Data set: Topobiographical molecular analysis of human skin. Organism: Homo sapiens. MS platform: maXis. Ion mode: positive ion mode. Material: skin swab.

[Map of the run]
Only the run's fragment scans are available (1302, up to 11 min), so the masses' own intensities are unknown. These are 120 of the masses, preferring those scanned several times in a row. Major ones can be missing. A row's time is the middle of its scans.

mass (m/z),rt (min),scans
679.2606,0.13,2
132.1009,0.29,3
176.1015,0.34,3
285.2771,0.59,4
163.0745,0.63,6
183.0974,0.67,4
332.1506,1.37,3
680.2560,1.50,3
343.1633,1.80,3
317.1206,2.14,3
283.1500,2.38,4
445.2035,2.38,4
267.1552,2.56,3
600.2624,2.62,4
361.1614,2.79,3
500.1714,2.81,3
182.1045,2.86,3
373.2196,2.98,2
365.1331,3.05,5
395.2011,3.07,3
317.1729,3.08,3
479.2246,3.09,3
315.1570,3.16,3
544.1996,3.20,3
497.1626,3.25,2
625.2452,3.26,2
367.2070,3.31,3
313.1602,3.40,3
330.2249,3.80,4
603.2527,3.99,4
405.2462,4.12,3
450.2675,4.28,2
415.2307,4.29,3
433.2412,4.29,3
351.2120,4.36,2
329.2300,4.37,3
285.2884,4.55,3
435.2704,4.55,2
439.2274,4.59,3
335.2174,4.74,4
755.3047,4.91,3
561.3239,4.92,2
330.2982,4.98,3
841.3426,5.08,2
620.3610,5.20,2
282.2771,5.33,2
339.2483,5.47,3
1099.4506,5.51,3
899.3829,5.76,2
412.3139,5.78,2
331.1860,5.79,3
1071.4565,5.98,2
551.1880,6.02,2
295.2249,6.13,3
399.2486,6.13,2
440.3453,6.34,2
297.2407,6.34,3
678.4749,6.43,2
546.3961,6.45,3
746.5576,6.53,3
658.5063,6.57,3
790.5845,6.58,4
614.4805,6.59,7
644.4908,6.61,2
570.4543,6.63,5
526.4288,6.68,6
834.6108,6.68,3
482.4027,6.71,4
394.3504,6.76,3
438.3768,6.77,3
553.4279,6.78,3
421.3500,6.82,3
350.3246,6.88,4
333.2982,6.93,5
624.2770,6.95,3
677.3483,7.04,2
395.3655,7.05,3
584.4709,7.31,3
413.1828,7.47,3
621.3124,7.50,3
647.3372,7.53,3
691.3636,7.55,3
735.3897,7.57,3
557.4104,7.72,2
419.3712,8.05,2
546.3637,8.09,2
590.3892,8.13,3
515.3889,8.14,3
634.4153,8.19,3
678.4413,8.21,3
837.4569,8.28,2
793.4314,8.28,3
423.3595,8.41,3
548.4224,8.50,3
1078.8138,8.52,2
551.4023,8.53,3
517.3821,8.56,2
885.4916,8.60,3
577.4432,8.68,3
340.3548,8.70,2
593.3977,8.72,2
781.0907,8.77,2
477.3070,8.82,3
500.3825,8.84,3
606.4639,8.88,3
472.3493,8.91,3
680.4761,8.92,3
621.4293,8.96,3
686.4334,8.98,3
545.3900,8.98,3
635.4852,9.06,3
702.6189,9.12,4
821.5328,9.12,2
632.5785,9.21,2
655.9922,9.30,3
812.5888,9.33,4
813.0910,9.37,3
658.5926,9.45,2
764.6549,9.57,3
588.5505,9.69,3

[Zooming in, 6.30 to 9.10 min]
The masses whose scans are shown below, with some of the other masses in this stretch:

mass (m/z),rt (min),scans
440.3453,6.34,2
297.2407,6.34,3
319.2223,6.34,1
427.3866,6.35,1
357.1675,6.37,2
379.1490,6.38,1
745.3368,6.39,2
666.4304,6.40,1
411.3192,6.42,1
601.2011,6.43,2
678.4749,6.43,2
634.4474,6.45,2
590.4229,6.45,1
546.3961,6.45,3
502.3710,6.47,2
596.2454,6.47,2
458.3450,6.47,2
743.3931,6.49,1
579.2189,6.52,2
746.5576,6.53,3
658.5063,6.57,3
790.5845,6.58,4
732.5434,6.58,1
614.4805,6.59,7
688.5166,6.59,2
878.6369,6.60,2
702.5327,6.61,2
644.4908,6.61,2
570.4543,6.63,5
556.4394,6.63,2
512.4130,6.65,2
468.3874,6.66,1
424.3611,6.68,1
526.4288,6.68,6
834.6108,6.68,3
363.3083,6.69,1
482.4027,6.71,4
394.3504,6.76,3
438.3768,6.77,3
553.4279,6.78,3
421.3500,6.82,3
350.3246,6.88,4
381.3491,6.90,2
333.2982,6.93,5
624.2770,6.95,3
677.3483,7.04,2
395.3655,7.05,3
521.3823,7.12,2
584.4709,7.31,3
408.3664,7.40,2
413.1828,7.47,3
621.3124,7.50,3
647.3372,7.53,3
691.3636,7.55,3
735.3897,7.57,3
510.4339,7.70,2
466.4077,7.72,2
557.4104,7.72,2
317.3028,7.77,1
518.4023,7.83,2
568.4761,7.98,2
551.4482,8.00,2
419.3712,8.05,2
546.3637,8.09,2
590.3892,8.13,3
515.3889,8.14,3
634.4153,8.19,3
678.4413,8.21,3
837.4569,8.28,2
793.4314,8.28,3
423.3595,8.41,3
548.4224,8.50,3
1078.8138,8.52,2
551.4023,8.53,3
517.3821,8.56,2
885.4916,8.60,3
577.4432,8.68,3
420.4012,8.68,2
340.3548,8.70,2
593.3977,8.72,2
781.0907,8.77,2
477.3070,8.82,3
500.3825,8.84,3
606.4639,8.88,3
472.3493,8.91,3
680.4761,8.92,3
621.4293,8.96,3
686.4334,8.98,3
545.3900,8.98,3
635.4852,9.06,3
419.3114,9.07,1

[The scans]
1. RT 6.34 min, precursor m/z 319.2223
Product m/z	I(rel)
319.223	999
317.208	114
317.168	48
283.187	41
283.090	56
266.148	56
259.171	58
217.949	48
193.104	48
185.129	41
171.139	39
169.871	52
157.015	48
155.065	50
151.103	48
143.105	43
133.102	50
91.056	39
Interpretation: Tentative composition C18H32NaO3+. This ion alone may not settle the call.

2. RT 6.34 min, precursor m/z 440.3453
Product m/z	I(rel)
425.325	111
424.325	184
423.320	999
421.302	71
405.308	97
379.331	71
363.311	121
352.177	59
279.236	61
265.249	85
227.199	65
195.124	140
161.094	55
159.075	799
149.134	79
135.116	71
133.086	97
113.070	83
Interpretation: Tentative composition C24H46N3O4+. Confidence 0.60.
Fragment ions:
- 113.070: C5H9N2O+
- 135.116: C10H15+
- 159.075: C6H11N2O3+
- 161.094: C11H13O+
- 227.199: C14H27O2+
- 265.249: C18H33O+
- 379.331: C23H43N2O2+ loss of CH3NO2
- 405.308: C24H41N2O3+ loss of H2O + NH3
- 423.320: C24H43N2O4+ loss of NH3

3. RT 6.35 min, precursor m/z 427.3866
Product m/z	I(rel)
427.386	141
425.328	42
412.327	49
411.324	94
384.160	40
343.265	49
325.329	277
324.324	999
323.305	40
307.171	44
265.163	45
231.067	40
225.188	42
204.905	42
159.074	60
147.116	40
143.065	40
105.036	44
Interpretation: Tentatively carboxymethyl-dimethyl-[3-(octadecanoylamino)propyl]azanium, CCCCCCCCCCCCCCCCCC(=O)NCCC[N+](C)(C)CC(=O)[O-] or a related isomer (C25H50N2O3, [M+H]+). This scan alone may not settle the call. Confidence 0.54.
Fragment ions:
- 147.116: C11H15+
- 159.074: C6H11N2O3+
- 323.305: C20H39N2O+
- 324.324: C21H42NO+
- 427.386: precursor

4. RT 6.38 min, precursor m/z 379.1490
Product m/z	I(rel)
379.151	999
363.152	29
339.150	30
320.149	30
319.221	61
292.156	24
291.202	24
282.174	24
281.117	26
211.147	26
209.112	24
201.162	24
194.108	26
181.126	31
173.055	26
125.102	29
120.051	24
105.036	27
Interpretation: Tentative composition C21H24NaO5+. This ion alone may not settle the call.

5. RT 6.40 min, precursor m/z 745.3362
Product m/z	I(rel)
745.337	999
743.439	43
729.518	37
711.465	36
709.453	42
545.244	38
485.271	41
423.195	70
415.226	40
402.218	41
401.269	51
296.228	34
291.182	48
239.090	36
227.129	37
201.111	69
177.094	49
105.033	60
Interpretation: C37H54NaO14+; most likely C37H54O14 as [M+Na]+. No structure assigned. This ion alone may not settle the call. Confidence 0.79.
Fragment ions:
- 105.033: C7H5O+
- 201.111: C10H17O4+
- 227.129: C12H19O4+
- 291.182: C14H27O6+
- 401.269: C25H37O4+
- 745.337: precursor

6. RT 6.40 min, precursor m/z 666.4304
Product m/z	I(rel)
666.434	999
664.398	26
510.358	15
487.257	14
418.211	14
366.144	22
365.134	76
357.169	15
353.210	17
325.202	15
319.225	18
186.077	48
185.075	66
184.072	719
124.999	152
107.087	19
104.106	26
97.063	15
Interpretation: Tentatively the lipid PC 25:1;O2 (C33H64NO10P, [M+H]+). Confidence 0.56.
Fragment ions:
- 124.999: C2H6O4P+
- 666.434: precursor

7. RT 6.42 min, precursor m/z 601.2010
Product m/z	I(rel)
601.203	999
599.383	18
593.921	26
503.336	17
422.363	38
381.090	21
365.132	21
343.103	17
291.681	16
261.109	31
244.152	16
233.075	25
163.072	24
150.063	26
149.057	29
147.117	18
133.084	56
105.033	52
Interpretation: C32H34NaO10+; most likely C32H34O10 as [M+Na]+. No structure assigned. This ion alone may not settle the call. Confidence 0.80.
Fragment ions:
- 105.033: C7H5O+
- 133.084: C6H13O3+
- 147.117: C11H15+
- 163.072: C8H12NaO2+
- 233.075: C11H14NaO4+
- 343.103: C15H19O9+
- 381.090: C19H18NaO7+
- 601.203: precursor

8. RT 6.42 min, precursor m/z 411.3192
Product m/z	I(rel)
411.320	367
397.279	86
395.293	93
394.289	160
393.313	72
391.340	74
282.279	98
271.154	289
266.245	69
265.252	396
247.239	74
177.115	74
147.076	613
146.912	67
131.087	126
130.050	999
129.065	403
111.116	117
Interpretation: C23H43N2O4+; most likely C23H42N2O4 as [M+H]+. No structure assigned. Confidence 0.84. Likely class: Carboxylic acids and derivatives.
Fragment ions:
- 111.116: C8H15+
- 129.065: C5H9N2O2+
- 130.050: C5H8NO3+
- 147.076: C5H11N2O3+
- 265.252: C18H33O+
- 266.245: C17H32NO+
- 282.279: C18H36NO+
- 393.313: C23H41N2O3+ loss of H2O
- 394.289: C23H40NO4+ loss of NH3
- 411.320: precursor

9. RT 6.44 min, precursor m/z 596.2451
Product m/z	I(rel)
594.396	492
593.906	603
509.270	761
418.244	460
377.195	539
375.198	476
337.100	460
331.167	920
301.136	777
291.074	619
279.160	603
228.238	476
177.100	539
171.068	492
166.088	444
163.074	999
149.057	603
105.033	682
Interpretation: Comes out with scan 7, and together they fit one molecule, C32H34O10, as [M+Na]+ there and [M+NH4]+ here. The ion is then C32H38NO10+.
Fragment ions:
- 105.033: C7H5O+
- 149.057: C9H9O2+
- 163.074: C10H11O2+
- 331.167: C23H23O2+
- 377.195: C21H29O6+

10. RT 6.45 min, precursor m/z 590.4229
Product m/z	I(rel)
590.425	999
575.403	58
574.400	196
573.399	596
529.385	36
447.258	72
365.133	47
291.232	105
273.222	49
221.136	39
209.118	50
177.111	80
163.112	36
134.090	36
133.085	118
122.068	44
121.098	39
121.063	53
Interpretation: C31H60NO9+; most likely C31H56O9 as [M+NH4]+. No structure assigned. This scan alone may not settle the call. Confidence 0.90.
Chance of each structure for C31H56O9 [M+NH4]+:
- CCCCCCCCCc1ccc(OCCOCCOCCOCCOCCOCCOCCOCCO)cc1: 0.42
- CCCCCCC(C)(C)c1ccc(OCCOCCOCCOCCOCCOCCOCCOCCO)cc1: 0.03
- not listed: 0.55
Fragment ions:
- 121.063: C8H9O+
- 163.112: C11H15O+
- 209.118: C12H17O3+
- 273.222: C19H29O+
- 291.232: C19H31O2+
- 447.258: C22H39O9+
- 573.399: C31H57O9+ loss of NH3
- 590.425: precursor

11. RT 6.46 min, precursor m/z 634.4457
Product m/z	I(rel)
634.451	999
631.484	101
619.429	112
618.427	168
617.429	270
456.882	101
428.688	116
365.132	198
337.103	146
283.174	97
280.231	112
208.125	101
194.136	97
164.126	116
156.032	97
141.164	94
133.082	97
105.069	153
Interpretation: Tentative composition C33H64NO10+. This scan alone may not settle the call.

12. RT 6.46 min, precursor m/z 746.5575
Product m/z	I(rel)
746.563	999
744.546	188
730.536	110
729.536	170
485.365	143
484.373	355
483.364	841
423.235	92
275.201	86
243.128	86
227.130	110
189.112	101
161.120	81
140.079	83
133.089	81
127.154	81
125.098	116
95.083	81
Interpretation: Tentative composition C37H80NO13+. This scan alone may not settle the call.

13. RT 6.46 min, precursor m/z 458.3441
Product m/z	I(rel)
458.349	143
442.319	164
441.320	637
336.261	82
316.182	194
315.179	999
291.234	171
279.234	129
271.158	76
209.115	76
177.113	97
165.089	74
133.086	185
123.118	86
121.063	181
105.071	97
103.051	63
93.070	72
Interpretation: C25H48NO6+; most likely C25H44O6 as [M+NH4]+. No structure assigned. This scan alone may not settle the call. Confidence 0.89.
Chance of each structure for C25H44O6 [M+NH4]+:
- CCCCCCC(C)(C)c1ccc(OCCOCCOCCOCCOCCO)cc1: 0.34
- CCCCCCCCCc1ccc(OCCOCCOCCOCCOCCO)cc1: 0.04
- CCCCCC(C)(CC)c1ccc(OCCOCCOCCOCCOCCO)cc1: 0.03
- not listed: 0.59
Fragment ions:
- 93.070: C7H9+
- 105.071: C8H9+
- 121.063: C8H9O+
- 123.118: C9H15+
- 165.089: C10H13O2+
- 209.115: C12H17O3+
- 315.179: C16H27O6+
- 441.320: C25H45O6+ loss of NH3
- 442.319: C24H44NO6+ loss of CH4
- 458.349: precursor

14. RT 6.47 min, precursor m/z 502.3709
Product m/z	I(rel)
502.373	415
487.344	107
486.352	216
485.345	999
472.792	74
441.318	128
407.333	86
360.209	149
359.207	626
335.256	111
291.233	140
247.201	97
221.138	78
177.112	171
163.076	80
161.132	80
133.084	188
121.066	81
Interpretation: C27H52NO7+; most likely C27H48O7 as [M+NH4]+. No structure assigned. This scan alone may not settle the call. Confidence 0.82.
Chance of each structure for C27H48O7 [M+NH4]+:
- CCCCCCC(C)(C)c1ccc(OCCOCCOCCOCCOCCOCCO)cc1: 0.13
- CCCCCCCCCc1ccc(OCCOCCOCCOCCOCCOCCO)cc1: 0.03
- not listed: 0.84
Fragment ions:
- 161.132: C12H17+
- 163.076: C10H11O2+
- 247.201: C17H27O+
- 359.207: C18H31O7+
- 407.333: C22H47O6+ loss of C5H5NO
- 441.318: C25H45O6+ loss of C2H7NO
- 485.345: C27H49O7+ loss of NH3
- 502.373: precursor

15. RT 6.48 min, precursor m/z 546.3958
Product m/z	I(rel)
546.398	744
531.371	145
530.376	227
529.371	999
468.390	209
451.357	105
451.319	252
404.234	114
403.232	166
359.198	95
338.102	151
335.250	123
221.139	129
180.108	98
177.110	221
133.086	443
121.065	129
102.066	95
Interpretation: C29H56NO8+; most likely C29H52O8 as [M+NH4]+. No structure assigned. This scan alone may not settle the call. Confidence 0.78.
Fragment ions:
- 121.065: C8H9O+
- 403.232: C20H35O8+
- 451.319: C23H47O8+ loss of C6H9N
- 451.357: C24H51O7+ loss of C5H5NO
- 529.371: C29H53O8+ loss of NH3
- 546.398: precursor

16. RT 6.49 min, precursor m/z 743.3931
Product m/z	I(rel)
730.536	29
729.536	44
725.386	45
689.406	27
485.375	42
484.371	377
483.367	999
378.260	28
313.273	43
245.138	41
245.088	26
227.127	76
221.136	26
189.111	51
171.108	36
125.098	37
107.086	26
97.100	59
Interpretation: Likely the lipid PI 25:1;O2 (C34H63O15P, [M+H]+). Confidence 0.77.
Fragment ions:
- 97.100: C7H13+
- 189.111: C9H17O4+
- 227.127: C12H19O4+
- 245.138: C12H21O5+
- 313.273: C19H37O3+
- 725.386: C34H62O14P+ loss of H2O

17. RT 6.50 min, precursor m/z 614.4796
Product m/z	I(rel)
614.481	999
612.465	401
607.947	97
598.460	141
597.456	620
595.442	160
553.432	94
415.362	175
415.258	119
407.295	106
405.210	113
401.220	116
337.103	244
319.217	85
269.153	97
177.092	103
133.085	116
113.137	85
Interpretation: Ion formula C31H68NO10+; adduct and structure open. This scan alone may not settle the call.

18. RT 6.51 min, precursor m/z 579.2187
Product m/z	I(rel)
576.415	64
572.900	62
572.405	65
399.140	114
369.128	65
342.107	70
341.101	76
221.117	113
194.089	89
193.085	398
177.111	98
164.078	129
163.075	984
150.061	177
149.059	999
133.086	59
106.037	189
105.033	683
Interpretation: C32H35O10+; most likely C32H34O10 as [M+H]+. No structure assigned. Confidence 0.73.
Fragment ions:
- 105.033: C7H5O+
- 133.086: C6H13O3+
- 149.059: C9H9O2+
- 163.075: C10H11O2+
- 177.111: C8H17O4+
- 193.085: C11H13O3+
- 221.117: C13H17O3+
- 341.101: C19H17O6+
- 369.128: C21H21O6+

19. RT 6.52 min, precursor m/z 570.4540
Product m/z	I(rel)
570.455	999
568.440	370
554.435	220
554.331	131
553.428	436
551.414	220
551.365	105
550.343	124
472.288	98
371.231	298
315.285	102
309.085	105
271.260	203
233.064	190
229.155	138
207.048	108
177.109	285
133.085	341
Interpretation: Tentative composition C29H64NO9+. This scan alone may not settle the call.

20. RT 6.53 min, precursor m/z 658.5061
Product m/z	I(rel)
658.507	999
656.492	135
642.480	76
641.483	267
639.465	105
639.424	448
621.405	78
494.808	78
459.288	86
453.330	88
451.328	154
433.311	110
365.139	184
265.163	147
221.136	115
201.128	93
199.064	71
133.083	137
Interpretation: Ion formula C33H72NO11+; adduct and structure open. This scan alone may not settle the call.

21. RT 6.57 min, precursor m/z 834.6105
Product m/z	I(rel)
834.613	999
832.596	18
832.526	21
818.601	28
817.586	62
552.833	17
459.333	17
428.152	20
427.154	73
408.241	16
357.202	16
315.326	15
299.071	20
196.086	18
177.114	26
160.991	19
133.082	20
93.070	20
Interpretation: Tentative composition C41H88NO15+. This scan alone may not settle the call.

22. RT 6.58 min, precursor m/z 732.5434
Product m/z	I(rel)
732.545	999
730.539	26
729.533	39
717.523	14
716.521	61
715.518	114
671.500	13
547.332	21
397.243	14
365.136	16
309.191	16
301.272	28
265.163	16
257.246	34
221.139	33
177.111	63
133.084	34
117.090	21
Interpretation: Tentatively CCCCCCCCCCCCOCCOCCOCCOCCOCCOCCOCCOCCOCCOCCOCCOCCO or a related isomer (C36H74O13, [M+NH4]+). Confidence 0.51.
Chance of each structure for C36H74O13 [M+NH4]+:
- CCCCCCCCCCCCOCCOCCOCCOCCOCCOCCOCCOCCOCCOCCOCCOCCO: 0.36
- not listed: 0.64
Fragment ions:
- 117.090: C6H13O2+
- 133.084: C6H13O3+
- 177.111: C8H17O4+
- 221.139: C10H21O5+
- 257.246: C16H33O2+
- 265.163: C12H25O6+
- 301.272: C18H37O3+
- 309.191: C14H29O7+
- 397.243: C18H37O9+
- 547.332: C24H51O13+
- 715.518: C36H75O13+ loss of NH3
- 732.545: precursor

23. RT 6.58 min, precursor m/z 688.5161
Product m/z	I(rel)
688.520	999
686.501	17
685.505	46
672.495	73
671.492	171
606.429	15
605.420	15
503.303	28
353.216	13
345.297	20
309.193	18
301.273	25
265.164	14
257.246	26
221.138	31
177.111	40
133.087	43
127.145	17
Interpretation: Tentatively CCCCCCCCCCCCOCCOCCOCCOCCOCCOCCOCCOCCOCCOCCOCCO or a related isomer (C34H70O12, [M+NH4]+). Confidence 0.51.
Chance of each structure for C34H70O12 [M+NH4]+:
- CCCCCCCCCCCCOCCOCCOCCOCCOCCOCCOCCOCCOCCOCCOCCO: 0.40
- not listed: 0.60
Fragment ions:
- 133.087: C6H13O3+
- 177.111: C8H17O4+
- 221.138: C10H21O5+
- 257.246: C16H33O2+
- 265.164: C12H25O6+
- 301.273: C18H37O3+
- 345.297: C20H41O4+
- 353.216: C16H33O8+
- 503.303: C22H47O12+
- 671.492: C34H71O12+ loss of NH3
- 688.520: precursor

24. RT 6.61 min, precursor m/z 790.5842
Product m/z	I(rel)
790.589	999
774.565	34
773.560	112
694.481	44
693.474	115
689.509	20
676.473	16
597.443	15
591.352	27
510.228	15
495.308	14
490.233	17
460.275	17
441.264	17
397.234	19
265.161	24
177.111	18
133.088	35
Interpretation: Tentative composition C39H84NO14+. This scan alone may not settle the call. Confidence 0.78.
Fragment ions:
- 177.111: C8H17O4+
- 265.161: C12H25O6+
- 397.234: C25H33O4+
- 460.275: C19H42NO11+
- 591.352: C26H55O14+
- 689.509: C38H73O10+
- 773.560: C39H81O14+ loss of NH3
- 790.589: precursor

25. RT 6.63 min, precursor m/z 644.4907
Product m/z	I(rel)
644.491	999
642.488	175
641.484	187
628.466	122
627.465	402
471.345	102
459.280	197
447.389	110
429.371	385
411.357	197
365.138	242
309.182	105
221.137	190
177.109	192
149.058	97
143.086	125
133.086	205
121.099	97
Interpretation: Tentative composition C32H70NO11+. This scan alone may not settle the call. Confidence 0.72.
Fragment ions:
- 121.099: C9H13+
- 133.086: C6H13O3+
- 143.086: C11H11+
- 149.058: C9H9O2+
- 177.109: C8H17O4+
- 221.137: C10H21O5+
- 309.182: C21H25O2+
- 459.280: C20H43O11+
- 627.465: C32H67O11+ loss of NH3
- 644.491: precursor

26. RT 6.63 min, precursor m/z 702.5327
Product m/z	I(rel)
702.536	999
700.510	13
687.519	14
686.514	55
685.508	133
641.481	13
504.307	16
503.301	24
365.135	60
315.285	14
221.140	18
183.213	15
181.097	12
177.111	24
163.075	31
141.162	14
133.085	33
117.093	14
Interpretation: C35H76NO12+; most likely C35H72O12 as [M+NH4]+. No structure assigned. Confidence 0.88. Likely class: Organooxygen compounds.
Fragment ions:
- 133.085: C6H13O3+
- 141.162: C10H21+
- 163.075: C10H11O2+
- 177.111: C8H17O4+
- 315.285: C19H39O3+
- 503.301: C22H47O12+
- 641.481: C33H69O11+ loss of C2H7NO
- 685.508: C35H73O12+ loss of NH3
- 702.536: precursor

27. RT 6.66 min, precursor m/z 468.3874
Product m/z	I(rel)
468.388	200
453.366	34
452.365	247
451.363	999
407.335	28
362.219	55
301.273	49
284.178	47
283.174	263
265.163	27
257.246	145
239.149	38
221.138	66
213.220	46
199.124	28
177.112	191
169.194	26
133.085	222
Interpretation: Tentatively Hexaethylene glycol monododecyl ether, CCCCCCCCCCCCOCCOCCOCCOCCOCCOCCO or a related isomer (C24H50O7, [M+NH4]+). Confidence 0.69.
Fragment ions:
- 213.220: C14H29O+
- 257.246: C16H33O2+
- 283.174: C12H27O7+
- 451.363: C24H51O7+ loss of NH3

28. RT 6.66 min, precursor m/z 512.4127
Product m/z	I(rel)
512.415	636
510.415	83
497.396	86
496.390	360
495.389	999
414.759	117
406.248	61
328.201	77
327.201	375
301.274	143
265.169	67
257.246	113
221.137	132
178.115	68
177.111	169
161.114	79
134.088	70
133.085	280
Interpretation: Tentatively Dodecylheptaglycol, CCCCCCCCCCCCOCCOCCOCCOCCOCCOCCOCCO or a related isomer (C26H54O8, [M+NH4]+). Confidence 0.56.
Fragment ions:
- 133.085: C6H13O3+
- 161.114: C8H17O3+
- 177.111: C8H17O4+
- 221.137: C10H21O5+
- 257.246: C16H33O2+
- 327.201: C14H31O8+
- 495.389: C26H55O8+ loss of NH3
- 512.415: precursor

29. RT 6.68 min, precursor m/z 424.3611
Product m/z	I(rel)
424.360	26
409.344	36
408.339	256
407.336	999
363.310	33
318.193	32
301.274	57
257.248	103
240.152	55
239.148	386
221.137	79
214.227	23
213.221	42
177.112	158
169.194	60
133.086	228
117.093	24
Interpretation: [M+NH4]+ of C22H46O6; probably Laureth-5, CCCCCCCCCCCCOCCOCCOCCOCCOCCO or a near isomer. Confidence 0.79. Likely class: Organooxygen compounds.
Fragment ions:
- 169.194: C12H25+
- 213.221: C14H29O+
- 239.148: C10H23O6+
- 407.336: C22H47O6+ loss of NH3
- 424.360: precursor

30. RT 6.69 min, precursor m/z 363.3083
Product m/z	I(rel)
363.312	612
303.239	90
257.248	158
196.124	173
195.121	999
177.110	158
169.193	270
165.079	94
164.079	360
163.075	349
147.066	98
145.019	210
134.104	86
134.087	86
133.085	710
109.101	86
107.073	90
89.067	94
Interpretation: Tentatively 3,6,9,12-Tetraoxatetracosan-1-ol, CCCCCCCCCCCCOCCOCCOCCOCCO or a related isomer (C20H42O5, [M+H]+). Confidence 0.58. Likely class: Organooxygen compounds.
Chance of each structure for C20H42O5 [M+H]+:
- 3,6,9,12-Tetraoxatetracosan-1-ol, CCCCCCCCCCCCOCCOCCOCCOCCO: 0.43
- not listed: 0.57
Fragment ions:
- 109.101: C8H13+
- 147.066: C6H11O4+
- 169.193: C12H25+
- 195.121: C8H19O5+
- 257.248: C16H33O2+
- 363.312: precursor

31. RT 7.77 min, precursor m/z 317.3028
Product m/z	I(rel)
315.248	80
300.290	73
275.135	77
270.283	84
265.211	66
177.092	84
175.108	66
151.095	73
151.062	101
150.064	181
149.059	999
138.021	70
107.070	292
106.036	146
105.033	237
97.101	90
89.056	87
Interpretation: Tentative composition C19H41O3+. The call may need more than this one scan.

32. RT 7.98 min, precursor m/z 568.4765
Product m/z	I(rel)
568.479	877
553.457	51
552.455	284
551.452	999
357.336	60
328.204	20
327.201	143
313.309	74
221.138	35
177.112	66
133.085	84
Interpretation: Tentatively CCCCCCCCCCCCCCCCOCCOCCOCCOCCOCCOCCOCCO or a related isomer (C30H62O8, [M+NH4]+). Confidence 0.52. Likely class: Organooxygen compounds.
Fragment ions:
- 327.201: C14H31O8+
- 551.452: C30H63O8+ loss of NH3
- 568.479: precursor

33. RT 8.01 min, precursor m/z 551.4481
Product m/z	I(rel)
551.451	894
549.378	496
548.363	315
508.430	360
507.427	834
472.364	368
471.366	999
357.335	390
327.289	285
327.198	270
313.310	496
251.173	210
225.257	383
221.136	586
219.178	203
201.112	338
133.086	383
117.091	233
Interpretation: Appears at about the same time as scan 32, and the two masses fit one molecule, C30H62O8, as [M+NH4]+ there and [M+H]+ here. So this ion is probably C30H63O8+.
Fragment ions:
- 117.091: C6H13O2+
- 201.112: C10H17O4+
- 225.257: C16H33+
- 313.310: C20H41O2+
- 327.198: C14H31O8+
- 357.335: C22H45O3+
- 471.366: C27H51O6+
- 507.427: C28H59O7+ loss of C2H4O
- 551.451: precursor

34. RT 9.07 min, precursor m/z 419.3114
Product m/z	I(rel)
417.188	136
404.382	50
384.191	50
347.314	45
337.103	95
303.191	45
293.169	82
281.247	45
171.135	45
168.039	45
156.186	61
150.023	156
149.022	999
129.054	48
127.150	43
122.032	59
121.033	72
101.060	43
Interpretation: C26H43O4+; most likely C26H42O4 as [M+H]+. No structure assigned. Confidence 0.90. Likely class: Benzene and substituted derivatives. This scan alone may not settle the call.
Fragment ions:
- 101.060: C5H9O2+
- 129.054: C6H9O3+
- 149.022: C8H5O3+
- 171.135: C10H19O2+
- 281.247: C18H33O2+
- 303.191: C19H27O3+

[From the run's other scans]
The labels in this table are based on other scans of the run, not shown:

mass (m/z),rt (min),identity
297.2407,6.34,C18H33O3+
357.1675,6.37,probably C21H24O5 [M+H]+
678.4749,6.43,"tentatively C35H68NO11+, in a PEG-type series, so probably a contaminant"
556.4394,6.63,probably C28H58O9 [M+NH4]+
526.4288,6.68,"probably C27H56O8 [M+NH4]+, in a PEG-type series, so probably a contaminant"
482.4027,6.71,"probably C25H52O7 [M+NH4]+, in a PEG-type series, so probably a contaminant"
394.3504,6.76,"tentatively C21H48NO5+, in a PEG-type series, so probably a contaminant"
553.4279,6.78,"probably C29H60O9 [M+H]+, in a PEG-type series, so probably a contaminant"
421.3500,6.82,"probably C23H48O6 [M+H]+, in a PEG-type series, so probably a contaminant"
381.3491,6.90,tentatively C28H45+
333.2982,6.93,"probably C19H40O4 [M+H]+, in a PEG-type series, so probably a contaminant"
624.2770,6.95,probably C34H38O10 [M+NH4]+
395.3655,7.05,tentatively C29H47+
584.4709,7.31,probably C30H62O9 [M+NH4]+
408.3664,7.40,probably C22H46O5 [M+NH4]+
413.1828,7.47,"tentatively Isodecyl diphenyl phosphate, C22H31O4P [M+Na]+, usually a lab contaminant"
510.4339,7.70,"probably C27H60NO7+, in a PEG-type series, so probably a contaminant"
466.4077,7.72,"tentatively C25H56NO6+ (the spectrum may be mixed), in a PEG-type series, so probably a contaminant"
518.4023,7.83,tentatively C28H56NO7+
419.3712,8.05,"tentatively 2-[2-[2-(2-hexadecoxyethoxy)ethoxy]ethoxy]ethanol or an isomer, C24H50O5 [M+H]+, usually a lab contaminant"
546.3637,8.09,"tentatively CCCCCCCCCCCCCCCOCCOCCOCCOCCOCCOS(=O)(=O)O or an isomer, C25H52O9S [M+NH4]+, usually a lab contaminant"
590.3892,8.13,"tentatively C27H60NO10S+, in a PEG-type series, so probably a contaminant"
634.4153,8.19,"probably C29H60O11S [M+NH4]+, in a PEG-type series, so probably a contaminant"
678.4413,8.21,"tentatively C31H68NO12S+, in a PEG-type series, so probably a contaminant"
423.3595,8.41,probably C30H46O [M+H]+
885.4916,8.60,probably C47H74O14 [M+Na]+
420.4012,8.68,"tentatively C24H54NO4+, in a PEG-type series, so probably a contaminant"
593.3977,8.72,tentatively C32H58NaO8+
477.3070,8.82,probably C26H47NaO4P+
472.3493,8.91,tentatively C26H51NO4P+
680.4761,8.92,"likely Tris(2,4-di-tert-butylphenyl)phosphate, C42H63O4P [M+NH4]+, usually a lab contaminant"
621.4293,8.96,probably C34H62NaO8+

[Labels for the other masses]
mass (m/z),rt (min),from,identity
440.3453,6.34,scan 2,tentatively C24H46N3O4+
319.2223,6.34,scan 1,tentatively C18H32NaO3+
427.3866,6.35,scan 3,"tentatively carboxymethyl-dimethyl-[3-(octadecanoylamino)propyl]azanium or an isomer, C25H50N2O3 [M+H]+, usually a lab contaminant"
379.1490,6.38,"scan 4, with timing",probably [M+Na]+ of the molecule that gives 357.1675 (C21H24O5)
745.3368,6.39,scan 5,probably C37H54O14 [M+Na]+
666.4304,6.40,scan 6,"tentatively PC 25:1;O2, C33H64NO10P [M+H]+"
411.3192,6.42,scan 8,probably C23H42N2O4 [M+H]+
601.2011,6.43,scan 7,probably C32H34O10 [M+Na]+
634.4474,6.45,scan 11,"tentatively C33H64NO10+, in a PEG-type series, so probably a contaminant"
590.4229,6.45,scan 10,"probably C31H56O9 [M+NH4]+, in a PEG-type series, so probably a contaminant"
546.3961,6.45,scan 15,"probably C29H52O8 [M+NH4]+, in a PEG-type series, so probably a contaminant"
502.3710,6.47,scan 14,"probably C27H48O7 [M+NH4]+, in a PEG-type series, so probably a contaminant"
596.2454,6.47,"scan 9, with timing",probably [M+NH4]+ of the molecule that gives 579.2189 (C32H34O10)
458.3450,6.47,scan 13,"probably C25H44O6 [M+NH4]+, in a PEG-type series, so probably a contaminant"
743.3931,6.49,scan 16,"likely PI 25:1;O2, C34H63O15P [M+H]+"
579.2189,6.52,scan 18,probably C32H34O10 [M+H]+
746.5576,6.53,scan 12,"tentatively C37H80NO13+, in a PEG-type series, so probably a contaminant"
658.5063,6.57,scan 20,"probably C33H72NO11+, in a PEG-type series, so probably a contaminant"
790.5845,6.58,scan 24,"tentatively C39H84NO14+, in a PEG-type series, so probably a contaminant"
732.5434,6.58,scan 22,"tentatively CCCCCCCCCCCCOCCOCCOCCOCCOCCOCCOCCOCCOCCOCCOCCOCCO or an isomer, C36H74O13 [M+NH4]+, usually a lab contaminant"
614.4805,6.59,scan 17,"probably C31H68NO10+, in a PEG-type series, so probably a contaminant"
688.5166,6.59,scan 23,"tentatively CCCCCCCCCCCCOCCOCCOCCOCCOCCOCCOCCOCCOCCOCCOCCO or an isomer, C34H70O12 [M+NH4]+, usually a lab contaminant"
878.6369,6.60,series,"probably a PEG-type polymer or detergent, one of a series 44.026 Da apart in neutral mass"
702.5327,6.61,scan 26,"probably C35H72O12 [M+NH4]+, in a PEG-type series, so probably a contaminant"
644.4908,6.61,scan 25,tentatively C32H70NO11+
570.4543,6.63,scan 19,"tentatively C29H64NO9+, in a PEG-type series, so probably a contaminant"
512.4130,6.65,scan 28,"tentatively Dodecylheptaglycol or an isomer, C26H54O8 [M+NH4]+, usually a lab contaminant"
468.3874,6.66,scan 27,"tentatively Hexaethylene glycol monododecyl ether or an isomer, C24H50O7 [M+NH4]+, usually a lab contaminant"
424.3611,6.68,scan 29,"likely Laureth-5 or an isomer, C22H46O6 [M+NH4]+, usually a lab contaminant"
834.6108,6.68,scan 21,"tentatively C41H88NO15+, in a PEG-type series, so probably a contaminant"
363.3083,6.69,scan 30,"tentatively 3,6,9,12-Tetraoxatetracosan-1-ol or an isomer, C20H42O5 [M+H]+, usually a lab contaminant"
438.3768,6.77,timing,"probably [M+NH4]+ of the molecule that gives 421.3500 (C23H48O6), in a PEG-type series, so probably a contaminant"
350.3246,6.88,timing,"probably [M+NH4]+ of the molecule that gives 333.2982 (C19H40O4), in a PEG-type series, so probably a contaminant"
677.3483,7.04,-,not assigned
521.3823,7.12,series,"probably a PEG-type polymer or detergent, one of a series 44.026 Da apart in neutral mass"
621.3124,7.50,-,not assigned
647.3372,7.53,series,"probably a PEG-type polymer or detergent, one of a series 44.026 Da apart in neutral mass"
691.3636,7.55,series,"probably a PEG-type polymer or detergent, one of a series 44.026 Da apart in neutral mass"
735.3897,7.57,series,"probably a PEG-type polymer or detergent, one of a series 44.026 Da apart in neutral mass"
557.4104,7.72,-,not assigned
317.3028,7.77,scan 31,tentatively C19H41O3+
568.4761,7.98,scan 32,"tentatively CCCCCCCCCCCCCCCCOCCOCCOCCOCCOCCOCCOCCO or an isomer, C30H62O8 [M+NH4]+, usually a lab contaminant"
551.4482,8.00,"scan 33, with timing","probably [M+H]+ of the molecule that gives 568.4761 (tentatively CCCCCCCCCCCCCCCCOCCOCCOCCOCCOCCOCCOCCO or an isomer), usually a lab contaminant"
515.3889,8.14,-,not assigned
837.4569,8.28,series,"probably a PEG-type polymer or detergent, one of a series 44.026 Da apart in neutral mass"
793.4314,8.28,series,"probably a PEG-type polymer or detergent, one of a series 44.026 Da apart in neutral mass"
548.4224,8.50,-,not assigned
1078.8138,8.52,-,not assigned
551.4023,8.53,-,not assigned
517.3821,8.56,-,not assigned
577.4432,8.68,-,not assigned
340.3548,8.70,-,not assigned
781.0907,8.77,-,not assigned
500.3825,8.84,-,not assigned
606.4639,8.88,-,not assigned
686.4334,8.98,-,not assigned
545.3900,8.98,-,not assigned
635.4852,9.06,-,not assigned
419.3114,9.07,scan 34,probably C26H42O4 [M+H]+

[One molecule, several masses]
- At 6.37 min, 2 masses probably come from one molecule, C21H24O5: 357.1675 [M+H]+ and 379.1490 [M+Na]+.
- At 6.52 min, 2 masses probably come from one molecule, C32H34O10: 579.2189 [M+H]+ and 596.2454 [M+NH4]+.
- At 6.82 min, 2 masses probably come from one molecule, C23H48O6, in a PEG-type series, so probably a contaminant: 421.3500 [M+H]+ and 438.3768 [M+NH4]+.
- At 6.93 min, 2 masses probably come from one molecule, C19H40O4, in a PEG-type series, so probably a contaminant: 333.2982 [M+H]+ and 350.3246 [M+NH4]+.
- At 7.98 min, 2 masses probably come from one molecule, tentatively CCCCCCCCCCCCCCCCOCCOCCOCCOCCOCCOCCOCCO or an isomer (C30H62O8), usually a lab contaminant: 568.4761 [M+NH4]+ and 551.4482 [M+H]+.